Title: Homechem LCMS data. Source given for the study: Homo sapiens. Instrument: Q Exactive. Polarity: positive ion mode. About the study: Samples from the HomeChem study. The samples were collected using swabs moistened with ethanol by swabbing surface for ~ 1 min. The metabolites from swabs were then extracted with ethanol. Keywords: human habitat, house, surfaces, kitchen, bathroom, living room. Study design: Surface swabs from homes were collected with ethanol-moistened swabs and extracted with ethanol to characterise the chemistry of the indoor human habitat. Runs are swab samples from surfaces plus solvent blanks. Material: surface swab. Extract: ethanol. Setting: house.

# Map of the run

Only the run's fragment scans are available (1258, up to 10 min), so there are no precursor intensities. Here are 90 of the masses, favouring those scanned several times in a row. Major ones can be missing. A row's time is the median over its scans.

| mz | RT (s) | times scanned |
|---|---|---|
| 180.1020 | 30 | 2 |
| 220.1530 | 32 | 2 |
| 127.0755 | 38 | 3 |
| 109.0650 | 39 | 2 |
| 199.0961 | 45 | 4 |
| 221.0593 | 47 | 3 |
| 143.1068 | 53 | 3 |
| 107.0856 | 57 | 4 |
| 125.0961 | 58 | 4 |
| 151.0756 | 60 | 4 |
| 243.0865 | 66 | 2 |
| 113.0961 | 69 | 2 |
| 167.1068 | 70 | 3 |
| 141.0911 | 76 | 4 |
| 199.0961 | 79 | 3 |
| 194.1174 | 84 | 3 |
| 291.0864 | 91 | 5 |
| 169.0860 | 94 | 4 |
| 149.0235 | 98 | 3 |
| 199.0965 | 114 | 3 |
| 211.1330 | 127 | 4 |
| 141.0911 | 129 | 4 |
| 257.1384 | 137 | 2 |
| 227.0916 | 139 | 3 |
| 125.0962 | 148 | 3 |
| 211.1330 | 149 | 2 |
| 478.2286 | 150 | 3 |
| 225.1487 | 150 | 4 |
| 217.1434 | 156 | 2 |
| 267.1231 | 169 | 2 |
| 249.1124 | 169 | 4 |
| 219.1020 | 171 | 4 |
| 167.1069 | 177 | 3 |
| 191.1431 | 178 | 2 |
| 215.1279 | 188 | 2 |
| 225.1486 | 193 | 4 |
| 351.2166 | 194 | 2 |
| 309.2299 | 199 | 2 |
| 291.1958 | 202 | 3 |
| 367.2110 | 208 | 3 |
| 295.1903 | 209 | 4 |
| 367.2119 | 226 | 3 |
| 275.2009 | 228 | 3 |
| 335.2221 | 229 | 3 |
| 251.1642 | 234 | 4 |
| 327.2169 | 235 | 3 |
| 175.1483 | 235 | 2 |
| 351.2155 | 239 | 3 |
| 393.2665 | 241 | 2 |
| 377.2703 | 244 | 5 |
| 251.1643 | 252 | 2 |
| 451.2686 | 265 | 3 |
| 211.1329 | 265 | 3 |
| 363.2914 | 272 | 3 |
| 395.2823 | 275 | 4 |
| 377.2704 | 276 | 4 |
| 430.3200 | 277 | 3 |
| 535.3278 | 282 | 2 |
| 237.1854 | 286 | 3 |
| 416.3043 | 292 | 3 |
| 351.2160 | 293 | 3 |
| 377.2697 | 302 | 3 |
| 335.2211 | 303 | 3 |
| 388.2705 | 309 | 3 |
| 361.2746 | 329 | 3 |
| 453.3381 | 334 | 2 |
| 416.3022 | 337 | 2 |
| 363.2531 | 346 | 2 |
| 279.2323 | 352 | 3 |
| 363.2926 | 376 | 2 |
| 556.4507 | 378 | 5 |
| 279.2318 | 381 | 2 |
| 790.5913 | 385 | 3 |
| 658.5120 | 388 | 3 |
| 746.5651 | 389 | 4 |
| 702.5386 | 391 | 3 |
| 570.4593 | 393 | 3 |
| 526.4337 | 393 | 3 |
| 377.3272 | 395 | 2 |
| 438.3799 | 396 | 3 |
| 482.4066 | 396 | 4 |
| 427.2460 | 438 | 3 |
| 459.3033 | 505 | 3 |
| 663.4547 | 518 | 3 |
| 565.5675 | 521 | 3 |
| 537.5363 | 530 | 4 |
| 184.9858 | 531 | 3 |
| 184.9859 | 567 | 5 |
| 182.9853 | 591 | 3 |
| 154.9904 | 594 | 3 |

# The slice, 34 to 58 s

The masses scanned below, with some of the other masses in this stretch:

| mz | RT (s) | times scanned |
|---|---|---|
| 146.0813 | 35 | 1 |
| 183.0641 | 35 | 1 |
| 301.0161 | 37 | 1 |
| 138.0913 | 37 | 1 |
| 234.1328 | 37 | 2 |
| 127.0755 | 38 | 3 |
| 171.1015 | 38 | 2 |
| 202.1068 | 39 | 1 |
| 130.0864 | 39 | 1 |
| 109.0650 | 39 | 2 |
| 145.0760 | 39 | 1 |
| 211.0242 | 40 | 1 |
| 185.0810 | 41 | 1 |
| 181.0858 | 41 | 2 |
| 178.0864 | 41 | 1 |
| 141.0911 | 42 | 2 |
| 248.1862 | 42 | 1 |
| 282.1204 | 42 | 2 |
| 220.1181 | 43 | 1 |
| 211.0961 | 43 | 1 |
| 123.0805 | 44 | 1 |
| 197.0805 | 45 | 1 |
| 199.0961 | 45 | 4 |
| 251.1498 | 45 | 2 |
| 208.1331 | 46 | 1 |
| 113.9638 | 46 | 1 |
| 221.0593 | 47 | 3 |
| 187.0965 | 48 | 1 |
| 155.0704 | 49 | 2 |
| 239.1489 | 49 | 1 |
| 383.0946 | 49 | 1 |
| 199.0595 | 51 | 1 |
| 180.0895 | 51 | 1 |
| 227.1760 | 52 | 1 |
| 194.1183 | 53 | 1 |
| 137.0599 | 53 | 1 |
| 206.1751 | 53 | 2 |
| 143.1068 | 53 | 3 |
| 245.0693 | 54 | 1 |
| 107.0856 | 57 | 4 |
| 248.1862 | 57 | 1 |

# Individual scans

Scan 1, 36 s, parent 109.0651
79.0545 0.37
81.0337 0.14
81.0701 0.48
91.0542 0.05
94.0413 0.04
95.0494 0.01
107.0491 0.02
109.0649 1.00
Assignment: Ion formula C7H9O+; adduct and structure open.
Peaks: 109.0649 = C7H9O+ (precursor); 91.0542 = C7H7+ loss of H2O; 81.0701 = C6H9+ loss of CO; 81.0337 = C5H5O+ loss of C2H4; 79.0545 = C6H7+ loss of CH2O

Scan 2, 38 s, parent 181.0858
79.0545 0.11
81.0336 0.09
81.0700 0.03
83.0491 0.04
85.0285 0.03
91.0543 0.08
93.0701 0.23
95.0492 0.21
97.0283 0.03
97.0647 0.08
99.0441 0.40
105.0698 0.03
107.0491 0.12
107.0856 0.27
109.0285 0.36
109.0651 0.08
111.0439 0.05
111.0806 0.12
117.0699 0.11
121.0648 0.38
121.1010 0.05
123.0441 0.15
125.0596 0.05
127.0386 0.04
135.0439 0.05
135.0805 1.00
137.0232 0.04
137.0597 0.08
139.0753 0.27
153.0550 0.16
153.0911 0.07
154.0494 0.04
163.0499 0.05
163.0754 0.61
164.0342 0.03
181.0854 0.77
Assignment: Ion formula C10H13O3+; adduct and structure open.
Peaks: 181.0854 = C10H13O3+ (precursor); 163.0754 = C10H11O2+ loss of H2O; 153.0911 = C9H13O2+ loss of CO; 153.0550 = C8H9O3+ loss of C2H4; 139.0753 = C8H11O2+ loss of C2H2O; 137.0597 = C8H9O2+ loss of C2H4O; 137.0232 = C7H5O3+ loss of C3H8; 135.0439 = C8H7O2+ loss of C2H6O; 125.0596 = C7H9O2+ loss of C3H4O; 123.0441 = C7H7O2+ loss of C3H6O; 121.0648 = C8H9O+ loss of C2H4O2; 117.0699 = C9H9+ loss of CH2O2 + H2O; 111.0806 = C7H11O+ loss of C3H2O2; 111.0439 = C6H7O2+ loss of C4H6O; 109.0651 = C7H9O+ loss of C3H4O2; 109.0285 = C6H5O2+ loss of C4H8O; 107.0856 = C8H11+ loss of C2H2O3; 107.0491 = C7H7O+ loss of C3H6O2; 99.0441 = C5H7O2+ loss of C5H6O; 97.0647 = C6H9O+ loss of C4H4O2; 95.0492 = C6H7O+ loss of C4H6O2; 93.0701 = C7H9+ loss of C3H4O3; 91.0543 = C7H7+ loss of C3H6O3; 83.0491 = C5H7O+ loss of C5H6O2; 81.0336 = C5H5O+; 79.0545 = C6H7+

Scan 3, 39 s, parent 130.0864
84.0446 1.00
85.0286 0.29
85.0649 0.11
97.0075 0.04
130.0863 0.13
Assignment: Ion formula C6H12NO2+; adduct and structure open.
Peaks: 130.0863 = C6H12NO2+ (precursor); 85.0649 = C5H9O+ loss of CH3NO; 85.0286 = C4H5O2+ loss of C2H7N; 84.0446 = C4H6NO+ loss of C2H6O

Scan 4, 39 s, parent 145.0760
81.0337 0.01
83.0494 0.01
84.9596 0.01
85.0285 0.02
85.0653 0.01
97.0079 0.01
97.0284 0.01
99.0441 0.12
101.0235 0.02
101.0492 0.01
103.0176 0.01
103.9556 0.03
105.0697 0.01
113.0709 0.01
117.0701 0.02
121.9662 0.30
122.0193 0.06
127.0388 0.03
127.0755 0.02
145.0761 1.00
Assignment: By mass alone: 117.0701 C9H9+. No confident formula. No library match.

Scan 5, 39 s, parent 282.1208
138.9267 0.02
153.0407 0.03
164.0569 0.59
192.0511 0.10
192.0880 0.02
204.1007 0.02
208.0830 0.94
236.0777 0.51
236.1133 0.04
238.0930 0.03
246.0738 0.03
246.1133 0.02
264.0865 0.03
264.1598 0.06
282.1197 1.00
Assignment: C11H16N5O4+; most likely C11H15N5O4 as [M+H]+. No structure assigned. Likely class: Imidazopyrimidines.
Peaks: 282.1197 = C11H16N5O4+ (precursor); 236.0777 = C9H10N5O3+ loss of C2H6O; 208.0830 = C8H10N5O2+ loss of C3H6O2; 192.0511 = C7H6N5O2+ loss of C4H10O2; 164.0569 = C6H6N5O+

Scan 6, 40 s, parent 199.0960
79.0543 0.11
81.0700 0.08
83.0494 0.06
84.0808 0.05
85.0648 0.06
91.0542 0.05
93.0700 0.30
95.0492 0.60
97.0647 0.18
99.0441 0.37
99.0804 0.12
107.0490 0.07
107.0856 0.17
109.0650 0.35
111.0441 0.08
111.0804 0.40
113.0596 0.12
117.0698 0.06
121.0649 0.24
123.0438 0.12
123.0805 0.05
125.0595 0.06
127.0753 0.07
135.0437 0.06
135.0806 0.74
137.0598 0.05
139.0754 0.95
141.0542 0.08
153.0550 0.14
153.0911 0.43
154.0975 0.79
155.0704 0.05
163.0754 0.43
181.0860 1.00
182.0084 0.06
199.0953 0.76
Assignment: C10H15O4+; most likely C10H14O4 as [M+H]+. No structure assigned.
Peaks: 199.0953 = C10H15O4+ (precursor); 181.0860 = C10H13O3+ loss of H2O; 163.0754 = C10H11O2+ loss of 2 H2O; 155.0704 = C8H11O3+ loss of C2H4O; 153.0911 = C9H13O2+ loss of CH2O2; 153.0550 = C8H9O3+ loss of C2H6O; 141.0542 = C7H9O3+ loss of C3H6O; 139.0754 = C8H11O2+ loss of C2H4O2; 137.0598 = C8H9O2+ loss of C2H6O2; 135.0437 = C8H7O2+; 127.0753 = C7H11O2+ loss of C3H4O2; 125.0595 = C7H9O2+ loss of C3H6O2; 123.0438 = C7H7O2+ loss of C3H8O2; 121.0649 = C8H9O+ loss of C2H6O3; 117.0698 = C9H9+; 113.0596 = C6H9O2+ loss of C4H6O2; 111.0804 = C7H11O+ loss of C3H4O3; 111.0441 = C6H7O2+ loss of C4H8O2; 109.0650 = C7H9O+ loss of C3H6O3; 107.0856 = C8H11+ loss of C2H4O4; 107.0490 = C7H7O+ loss of C3H8O3; 99.0804 = C6H11O+; 99.0441 = C5H7O2+; 97.0647 = C6H9O+; 95.0492 = C6H7O+; 93.0700 = C7H9+; 91.0542 = C7H7+; 85.0648 = C5H9O+; 83.0494 = C5H7O+; 81.0700 = C6H9+; 79.0543 = C6H7+

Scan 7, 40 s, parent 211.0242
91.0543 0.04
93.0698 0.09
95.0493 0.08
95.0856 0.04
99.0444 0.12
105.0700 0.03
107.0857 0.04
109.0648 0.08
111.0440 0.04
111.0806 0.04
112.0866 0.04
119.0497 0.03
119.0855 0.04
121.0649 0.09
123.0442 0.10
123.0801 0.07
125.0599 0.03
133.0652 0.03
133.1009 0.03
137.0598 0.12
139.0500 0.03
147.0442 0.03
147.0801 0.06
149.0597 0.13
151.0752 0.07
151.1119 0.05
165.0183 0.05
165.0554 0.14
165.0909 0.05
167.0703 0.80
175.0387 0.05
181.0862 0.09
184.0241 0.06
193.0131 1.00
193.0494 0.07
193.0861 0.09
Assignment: C9H7O6+; most likely C9H6O6 as [M+H]+. No structure assigned.

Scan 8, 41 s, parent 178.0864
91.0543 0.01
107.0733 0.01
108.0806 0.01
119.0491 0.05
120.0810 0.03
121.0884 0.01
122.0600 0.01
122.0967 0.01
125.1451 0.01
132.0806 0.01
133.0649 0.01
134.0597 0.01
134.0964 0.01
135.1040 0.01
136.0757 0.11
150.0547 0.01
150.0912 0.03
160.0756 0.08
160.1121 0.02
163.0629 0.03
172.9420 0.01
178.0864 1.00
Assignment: C10H12NO2+; most likely C10H11NO2 as [M+H]+. No structure assigned.
Candidates for C10H11NO2 [M+H]+, with the chance of each: 5-Hydroxytryptophol, OCCc1c[nH]c2ccc(O)cc12: 0.14; something else: 0.86
Peaks: 178.0864 = C10H12NO2+ (precursor); 163.0629 = C9H9NO2+•; 160.0756 = C10H10NO+ loss of H2O; 150.0912 = C9H12NO+ loss of CO; 150.0547 = C8H8NO2+ loss of C2H4; 136.0757 = C8H10NO+ loss of C2H2O; 134.0964 = C9H12N+ loss of CO2; 134.0597 = C8H8NO+ loss of C2H4O; 133.0649 = C9H9O+ loss of CH3NO; 132.0806 = C9H10N+ loss of CH2O2; 122.0967 = C8H12N+ loss of C2O2; 122.0600 = C7H8NO+ loss of C3H4O; 120.0810 = C8H10N+ loss of C2H2O2; 119.0491 = C8H7O+ loss of C2H5NO; 108.0806 = C7H10N+ loss of C3H2O2; 91.0543 = C7H7+ loss of C3H5NO2

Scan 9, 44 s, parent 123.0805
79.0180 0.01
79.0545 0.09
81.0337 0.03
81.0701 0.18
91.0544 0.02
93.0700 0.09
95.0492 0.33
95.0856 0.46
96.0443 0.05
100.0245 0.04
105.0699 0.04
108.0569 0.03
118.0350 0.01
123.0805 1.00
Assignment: Ion formula C8H11O+; adduct and structure open.
Peaks: 105.0699 = C8H9+ loss of H2O; 95.0856 = C7H11+ loss of CO; 95.0492 = C6H7O+ loss of C2H4; 93.0700 = C7H9+ loss of CH2O; 81.0701 = C6H9+ loss of C2H2O; 81.0337 = C5H5O+ loss of C3H6; 79.0545 = C6H7+ loss of C2H4O

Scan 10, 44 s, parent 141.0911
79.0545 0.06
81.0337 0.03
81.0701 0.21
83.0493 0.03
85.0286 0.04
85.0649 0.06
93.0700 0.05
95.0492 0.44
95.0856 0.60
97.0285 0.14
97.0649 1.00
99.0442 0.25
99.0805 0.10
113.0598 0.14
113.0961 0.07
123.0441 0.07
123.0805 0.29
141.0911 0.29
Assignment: Ion formula C8H13O2+; adduct and structure open.
Peaks: 141.0911 = C8H13O2+ (precursor); 113.0961 = C7H13O+ loss of CO; 113.0598 = C6H9O2+ loss of C2H4; 99.0805 = C6H11O+ loss of C2H2O; 99.0442 = C5H7O2+ loss of C3H6; 97.0649 = C6H9O+ loss of C2H4O; 97.0285 = C5H5O2+ loss of C3H8; 95.0856 = C7H11+ loss of CH2O2; 95.0492 = C6H7O+ loss of C2H6O; 93.0700 = C7H9+ loss of CH4O2; 85.0649 = C5H9O+ loss of C3H4O; 85.0286 = C4H5O2+ loss of C4H8; 81.0701 = C6H9+ loss of C2H4O2; 79.0545 = C6H7+ loss of C2H6O2

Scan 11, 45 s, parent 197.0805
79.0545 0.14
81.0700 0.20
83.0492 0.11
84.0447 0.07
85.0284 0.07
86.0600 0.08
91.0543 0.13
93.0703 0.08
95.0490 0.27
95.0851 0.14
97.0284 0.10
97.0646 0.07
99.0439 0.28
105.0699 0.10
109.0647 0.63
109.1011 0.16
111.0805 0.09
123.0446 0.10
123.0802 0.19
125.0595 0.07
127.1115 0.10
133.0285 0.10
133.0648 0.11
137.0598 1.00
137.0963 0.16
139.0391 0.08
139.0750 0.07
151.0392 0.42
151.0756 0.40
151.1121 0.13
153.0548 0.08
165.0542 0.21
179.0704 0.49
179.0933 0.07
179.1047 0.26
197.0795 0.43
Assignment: Ion formula C10H13O4+; adduct and structure open. This ion alone may not settle the call.
Peaks: 197.0795 = C10H13O4+ (precursor); 179.0704 = C10H11O3+ loss of H2O; 165.0542 = C9H9O3+ loss of CH4O; 153.0548 = C8H9O3+ loss of C2H4O; 151.0756 = C9H11O2+ loss of CH2O2; 151.0392 = C8H7O3+ loss of C2H6O; 139.0750 = C8H11O2+ loss of C2H2O2; 139.0391 = C7H7O3+ loss of C3H6O; 137.0598 = C8H9O2+ loss of C2H4O2; 133.0648 = C9H9O+ loss of CH2O2 + H2O; 133.0285 = C8H5O2+; 125.0595 = C7H9O2+ loss of C3H4O2; 123.0446 = C7H7O2+ loss of C3H6O2; 111.0805 = C7H11O+ loss of C3H2O3; 109.1011 = C8H13+ loss of C2O4; 109.0647 = C7H9O+ loss of C3H4O3; 105.0699 = C8H9+ loss of C2H4O4; 99.0439 = C5H7O2+ loss of C5H6O2; 97.0646 = C6H9O+; 97.0284 = C5H5O2+; 95.0851 = C7H11+; 95.0490 = C6H7O+; 93.0703 = C7H9+; 91.0543 = C7H7+; 85.0284 = C4H5O2+; 83.0492 = C5H7O+; 81.0700 = C6H9+; 79.0545 = C6H7+

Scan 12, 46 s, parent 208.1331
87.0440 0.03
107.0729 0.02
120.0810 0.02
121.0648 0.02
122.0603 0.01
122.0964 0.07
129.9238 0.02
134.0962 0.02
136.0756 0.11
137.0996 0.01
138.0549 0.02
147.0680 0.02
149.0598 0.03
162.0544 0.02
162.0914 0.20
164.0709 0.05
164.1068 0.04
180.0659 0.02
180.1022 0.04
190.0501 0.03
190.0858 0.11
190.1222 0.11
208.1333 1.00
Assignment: Ion formula C12H18NO2+; adduct and structure open.
Peaks: 208.1333 = C12H18NO2+ (precursor); 190.1222 = C12H16NO+ loss of H2O; 180.1022 = C10H14NO2+ loss of C2H4; 164.1068 = C10H14NO+ loss of C2H4O; 164.0709 = C9H10NO2+ loss of C3H8; 162.0914 = C10H12NO+ loss of C2H6O; 149.0598 = C9H9O2+ loss of C3H9N; 138.0549 = C7H8NO2+ loss of C5H10; 136.0756 = C8H10NO+ loss of C4H8O; 134.0962 = C9H12N+ loss of C3H6O2; 122.0964 = C8H12N+ loss of C4H6O2; 122.0603 = C7H8NO+ loss of C5H10O; 121.0648 = C8H9O+ loss of C4H9NO; 120.0810 = C8H10N+ loss of C4H8O2; 87.0440 = C4H7O2+

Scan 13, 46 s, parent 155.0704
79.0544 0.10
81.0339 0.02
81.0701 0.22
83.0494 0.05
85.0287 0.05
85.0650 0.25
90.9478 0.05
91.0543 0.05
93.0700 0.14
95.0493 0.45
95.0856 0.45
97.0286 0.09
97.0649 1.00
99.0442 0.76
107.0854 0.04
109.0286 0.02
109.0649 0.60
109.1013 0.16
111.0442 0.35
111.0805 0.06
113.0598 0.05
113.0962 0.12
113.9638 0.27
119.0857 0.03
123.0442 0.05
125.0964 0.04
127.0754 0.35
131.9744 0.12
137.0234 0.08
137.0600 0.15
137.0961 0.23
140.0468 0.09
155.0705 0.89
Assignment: Ion formula C8H11O3+; adduct and structure open.
Peaks: 155.0705 = C8H11O3+ (precursor); 137.0600 = C8H9O2+ loss of H2O; 127.0754 = C7H11O2+ loss of CO; 123.0442 = C7H7O2+ loss of CH4O; 113.0598 = C6H9O2+ loss of C2H2O; 111.0805 = C7H11O+ loss of CO2; 111.0442 = C6H7O2+ loss of C2H4O; 109.0649 = C7H9O+ loss of CH2O2; 99.0442 = C5H7O2+ loss of C3H4O; 97.0649 = C6H9O+ loss of C2H2O2; 97.0286 = C5H5O2+ loss of C3H6O; 95.0493 = C6H7O+ loss of C2H4O2; 93.0700 = C7H9+ loss of CH2O3; 91.0543 = C7H7+ loss of CH2O2 + H2O; 85.0650 = C5H9O+ loss of C3H2O2; 85.0287 = C4H5O2+ loss of C4H6O; 83.0494 = C5H7O+ loss of C3H4O2; 81.0701 = C6H9+ loss of C2H2O3; 79.0544 = C6H7+ loss of C2H4O3

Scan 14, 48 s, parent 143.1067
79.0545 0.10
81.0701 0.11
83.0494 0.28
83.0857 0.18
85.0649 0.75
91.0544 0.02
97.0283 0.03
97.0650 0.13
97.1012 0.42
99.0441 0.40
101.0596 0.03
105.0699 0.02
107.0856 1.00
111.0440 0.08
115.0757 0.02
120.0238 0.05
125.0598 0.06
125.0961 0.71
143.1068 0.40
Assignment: C8H15O2+; most likely C8H14O2 as [M+H]+. No structure assigned.
Peaks: 143.1068 = C8H15O2+ (precursor); 125.0961 = C8H13O+ loss of H2O; 107.0856 = C8H11+ loss of 2 H2O; 99.0441 = C5H7O2+ loss of C3H8; 97.1012 = C7H13+ loss of CH2O2; 97.0650 = C6H9O+ loss of C2H6O; 85.0649 = C5H9O+ loss of C3H6O; 83.0857 = C6H11+ loss of C2H4O2; 83.0494 = C5H7O+ loss of C3H8O; 81.0701 = C6H9+ loss of C2H6O2; 79.0545 = C6H7+

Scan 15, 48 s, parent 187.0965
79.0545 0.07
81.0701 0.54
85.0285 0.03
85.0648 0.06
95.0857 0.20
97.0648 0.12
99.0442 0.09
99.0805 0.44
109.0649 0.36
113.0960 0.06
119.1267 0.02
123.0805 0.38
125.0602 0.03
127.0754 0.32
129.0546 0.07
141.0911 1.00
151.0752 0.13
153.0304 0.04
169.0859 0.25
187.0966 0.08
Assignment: C9H15O4+; most likely C9H14O4 as [M+H]+. No structure assigned.
Peaks: 187.0966 = C9H15O4+ (precursor); 169.0859 = C9H13O3+ loss of H2O; 151.0752 = C9H11O2+ loss of 2 H2O; 141.0911 = C8H13O2+ loss of CH2O2; 129.0546 = C6H9O3+ loss of C3H6O; 127.0754 = C7H11O2+ loss of C2H4O2; 113.0960 = C7H13O+ loss of C2H2O3; 109.0649 = C7H9O+ loss of C2H6O3; 99.0805 = C6H11O+ loss of C3H4O3; 99.0442 = C5H7O2+ loss of C4H8O2; 97.0648 = C6H9O+ loss of C3H6O3; 95.0857 = C7H11+ loss of C2H4O4; 85.0648 = C5H9O+; 81.0701 = C6H9+; 79.0545 = C6H7+

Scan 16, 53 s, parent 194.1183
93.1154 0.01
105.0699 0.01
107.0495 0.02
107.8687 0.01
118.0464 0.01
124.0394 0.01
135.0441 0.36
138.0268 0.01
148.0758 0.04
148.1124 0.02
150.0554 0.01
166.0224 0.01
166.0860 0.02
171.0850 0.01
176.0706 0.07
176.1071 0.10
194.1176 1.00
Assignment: C11H16NO2+; most likely C11H15NO2 as [M+H]+. No structure assigned.
Candidates for C11H15NO2 [M+H]+, with the chance of each: 2-phenyl-2-(propylamino)acetic acid, CCCNC(C(=O)O)c1ccccc1: 0.14; 2-phenyl-2-(trimethylazaniumyl)acetate, C[N+](C)(C)C(C(=O)[O-])c1ccccc1: 0.07; something else: 0.79
Peaks: 194.1176 = C11H16NO2+ (precursor); 176.1071 = C11H14NO+ loss of H2O; 166.0860 = C9H12NO2+ loss of C2H4; 148.1124 = C10H14N+ loss of CH2O2; 148.0758 = C9H10NO+ loss of C2H6O; 135.0441 = C8H7O2+ loss of C3H9N; 107.0495 = C7H7O+ loss of C4H9NO

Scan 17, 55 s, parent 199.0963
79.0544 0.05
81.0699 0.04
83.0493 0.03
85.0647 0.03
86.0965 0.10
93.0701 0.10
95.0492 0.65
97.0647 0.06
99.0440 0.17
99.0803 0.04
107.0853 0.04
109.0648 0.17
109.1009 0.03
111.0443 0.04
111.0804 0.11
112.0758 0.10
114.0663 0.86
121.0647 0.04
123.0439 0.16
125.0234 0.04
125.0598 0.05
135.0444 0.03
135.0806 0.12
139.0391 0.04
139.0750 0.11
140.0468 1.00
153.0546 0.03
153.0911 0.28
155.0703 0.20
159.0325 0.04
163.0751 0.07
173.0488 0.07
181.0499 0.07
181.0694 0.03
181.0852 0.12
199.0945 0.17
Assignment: Mass differences fit H2O to 181.0852, CH2O2 to 153.0911, C2H4O2 to 139.0750. By mass alone: 155.0703 C8H11O3+, 123.0439 C7H7O2+, 111.0804 C7H11O+, 109.0648 C7H9O+, 99.0440 C5H7O2+, 97.0647 C6H9O+, 95.0492 C6H7O+, 93.0701 C7H9+. No confident formula. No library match.

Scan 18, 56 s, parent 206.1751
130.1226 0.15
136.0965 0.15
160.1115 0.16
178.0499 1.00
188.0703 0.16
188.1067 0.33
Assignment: Tentative composition C10H24NO3+. A better scan would help confirm this.

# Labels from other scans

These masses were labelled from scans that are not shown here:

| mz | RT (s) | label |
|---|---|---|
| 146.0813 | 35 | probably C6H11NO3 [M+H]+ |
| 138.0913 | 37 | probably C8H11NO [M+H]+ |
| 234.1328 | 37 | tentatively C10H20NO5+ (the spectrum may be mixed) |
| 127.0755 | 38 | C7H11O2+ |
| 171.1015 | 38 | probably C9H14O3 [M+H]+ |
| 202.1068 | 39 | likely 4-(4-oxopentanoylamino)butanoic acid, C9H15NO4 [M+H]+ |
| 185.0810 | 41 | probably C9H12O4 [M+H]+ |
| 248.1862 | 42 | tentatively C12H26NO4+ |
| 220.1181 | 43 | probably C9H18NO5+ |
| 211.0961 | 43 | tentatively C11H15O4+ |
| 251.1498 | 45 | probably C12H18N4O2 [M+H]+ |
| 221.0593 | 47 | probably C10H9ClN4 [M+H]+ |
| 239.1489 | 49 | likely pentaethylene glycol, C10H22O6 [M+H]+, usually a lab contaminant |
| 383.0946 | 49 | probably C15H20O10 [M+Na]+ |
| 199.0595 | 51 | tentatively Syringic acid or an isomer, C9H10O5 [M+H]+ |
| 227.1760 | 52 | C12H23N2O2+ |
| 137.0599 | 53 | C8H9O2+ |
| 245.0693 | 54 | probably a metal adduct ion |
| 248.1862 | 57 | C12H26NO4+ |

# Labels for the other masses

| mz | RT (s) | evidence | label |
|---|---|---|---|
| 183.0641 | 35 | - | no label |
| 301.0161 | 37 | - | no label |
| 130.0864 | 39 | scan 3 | C6H12NO2+ |
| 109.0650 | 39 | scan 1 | C7H9O+ |
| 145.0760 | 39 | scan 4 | no label |
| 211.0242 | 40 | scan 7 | probably C9H6O6 [M+H]+ |
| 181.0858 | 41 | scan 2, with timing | probably [M+H-H2O]+ of the molecule that gives 199.0961 (C10H14O4) |
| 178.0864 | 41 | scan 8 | probably C10H11NO2 [M+H]+ |
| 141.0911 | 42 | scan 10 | C8H13O2+ |
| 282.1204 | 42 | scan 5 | probably C11H15N5O4 [M+H]+ |
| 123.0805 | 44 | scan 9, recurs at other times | C8H11O+ (perhaps background, or a peak's tail) |
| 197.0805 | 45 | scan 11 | probably C10H13O4+ |
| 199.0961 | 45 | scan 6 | probably C10H14O4 [M+H]+ |
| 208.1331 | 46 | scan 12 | C12H18NO2+ |
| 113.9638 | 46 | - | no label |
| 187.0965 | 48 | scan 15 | probably C9H14O4 [M+H]+ |
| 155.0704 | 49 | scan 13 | C8H11O3+ |
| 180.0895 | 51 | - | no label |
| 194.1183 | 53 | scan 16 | probably C11H15NO2 [M+H]+ |
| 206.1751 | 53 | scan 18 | tentatively C10H24NO3+ |
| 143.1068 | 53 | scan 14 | probably C8H14O2 [M+H]+ |
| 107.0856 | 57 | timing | probably [M+H-2H2O]+ of the molecule that gives 143.1068 (C8H14O2) |

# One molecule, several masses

- At 45 s, 2 masses probably come from one molecule, C10H14O4: 199.0961 [M+H]+ and 181.0858 [M+H-H2O]+.
- At 53 s, 2 masses probably come from one molecule, C8H14O2: 143.1068 [M+H]+ and 107.0856 [M+H-2H2O]+.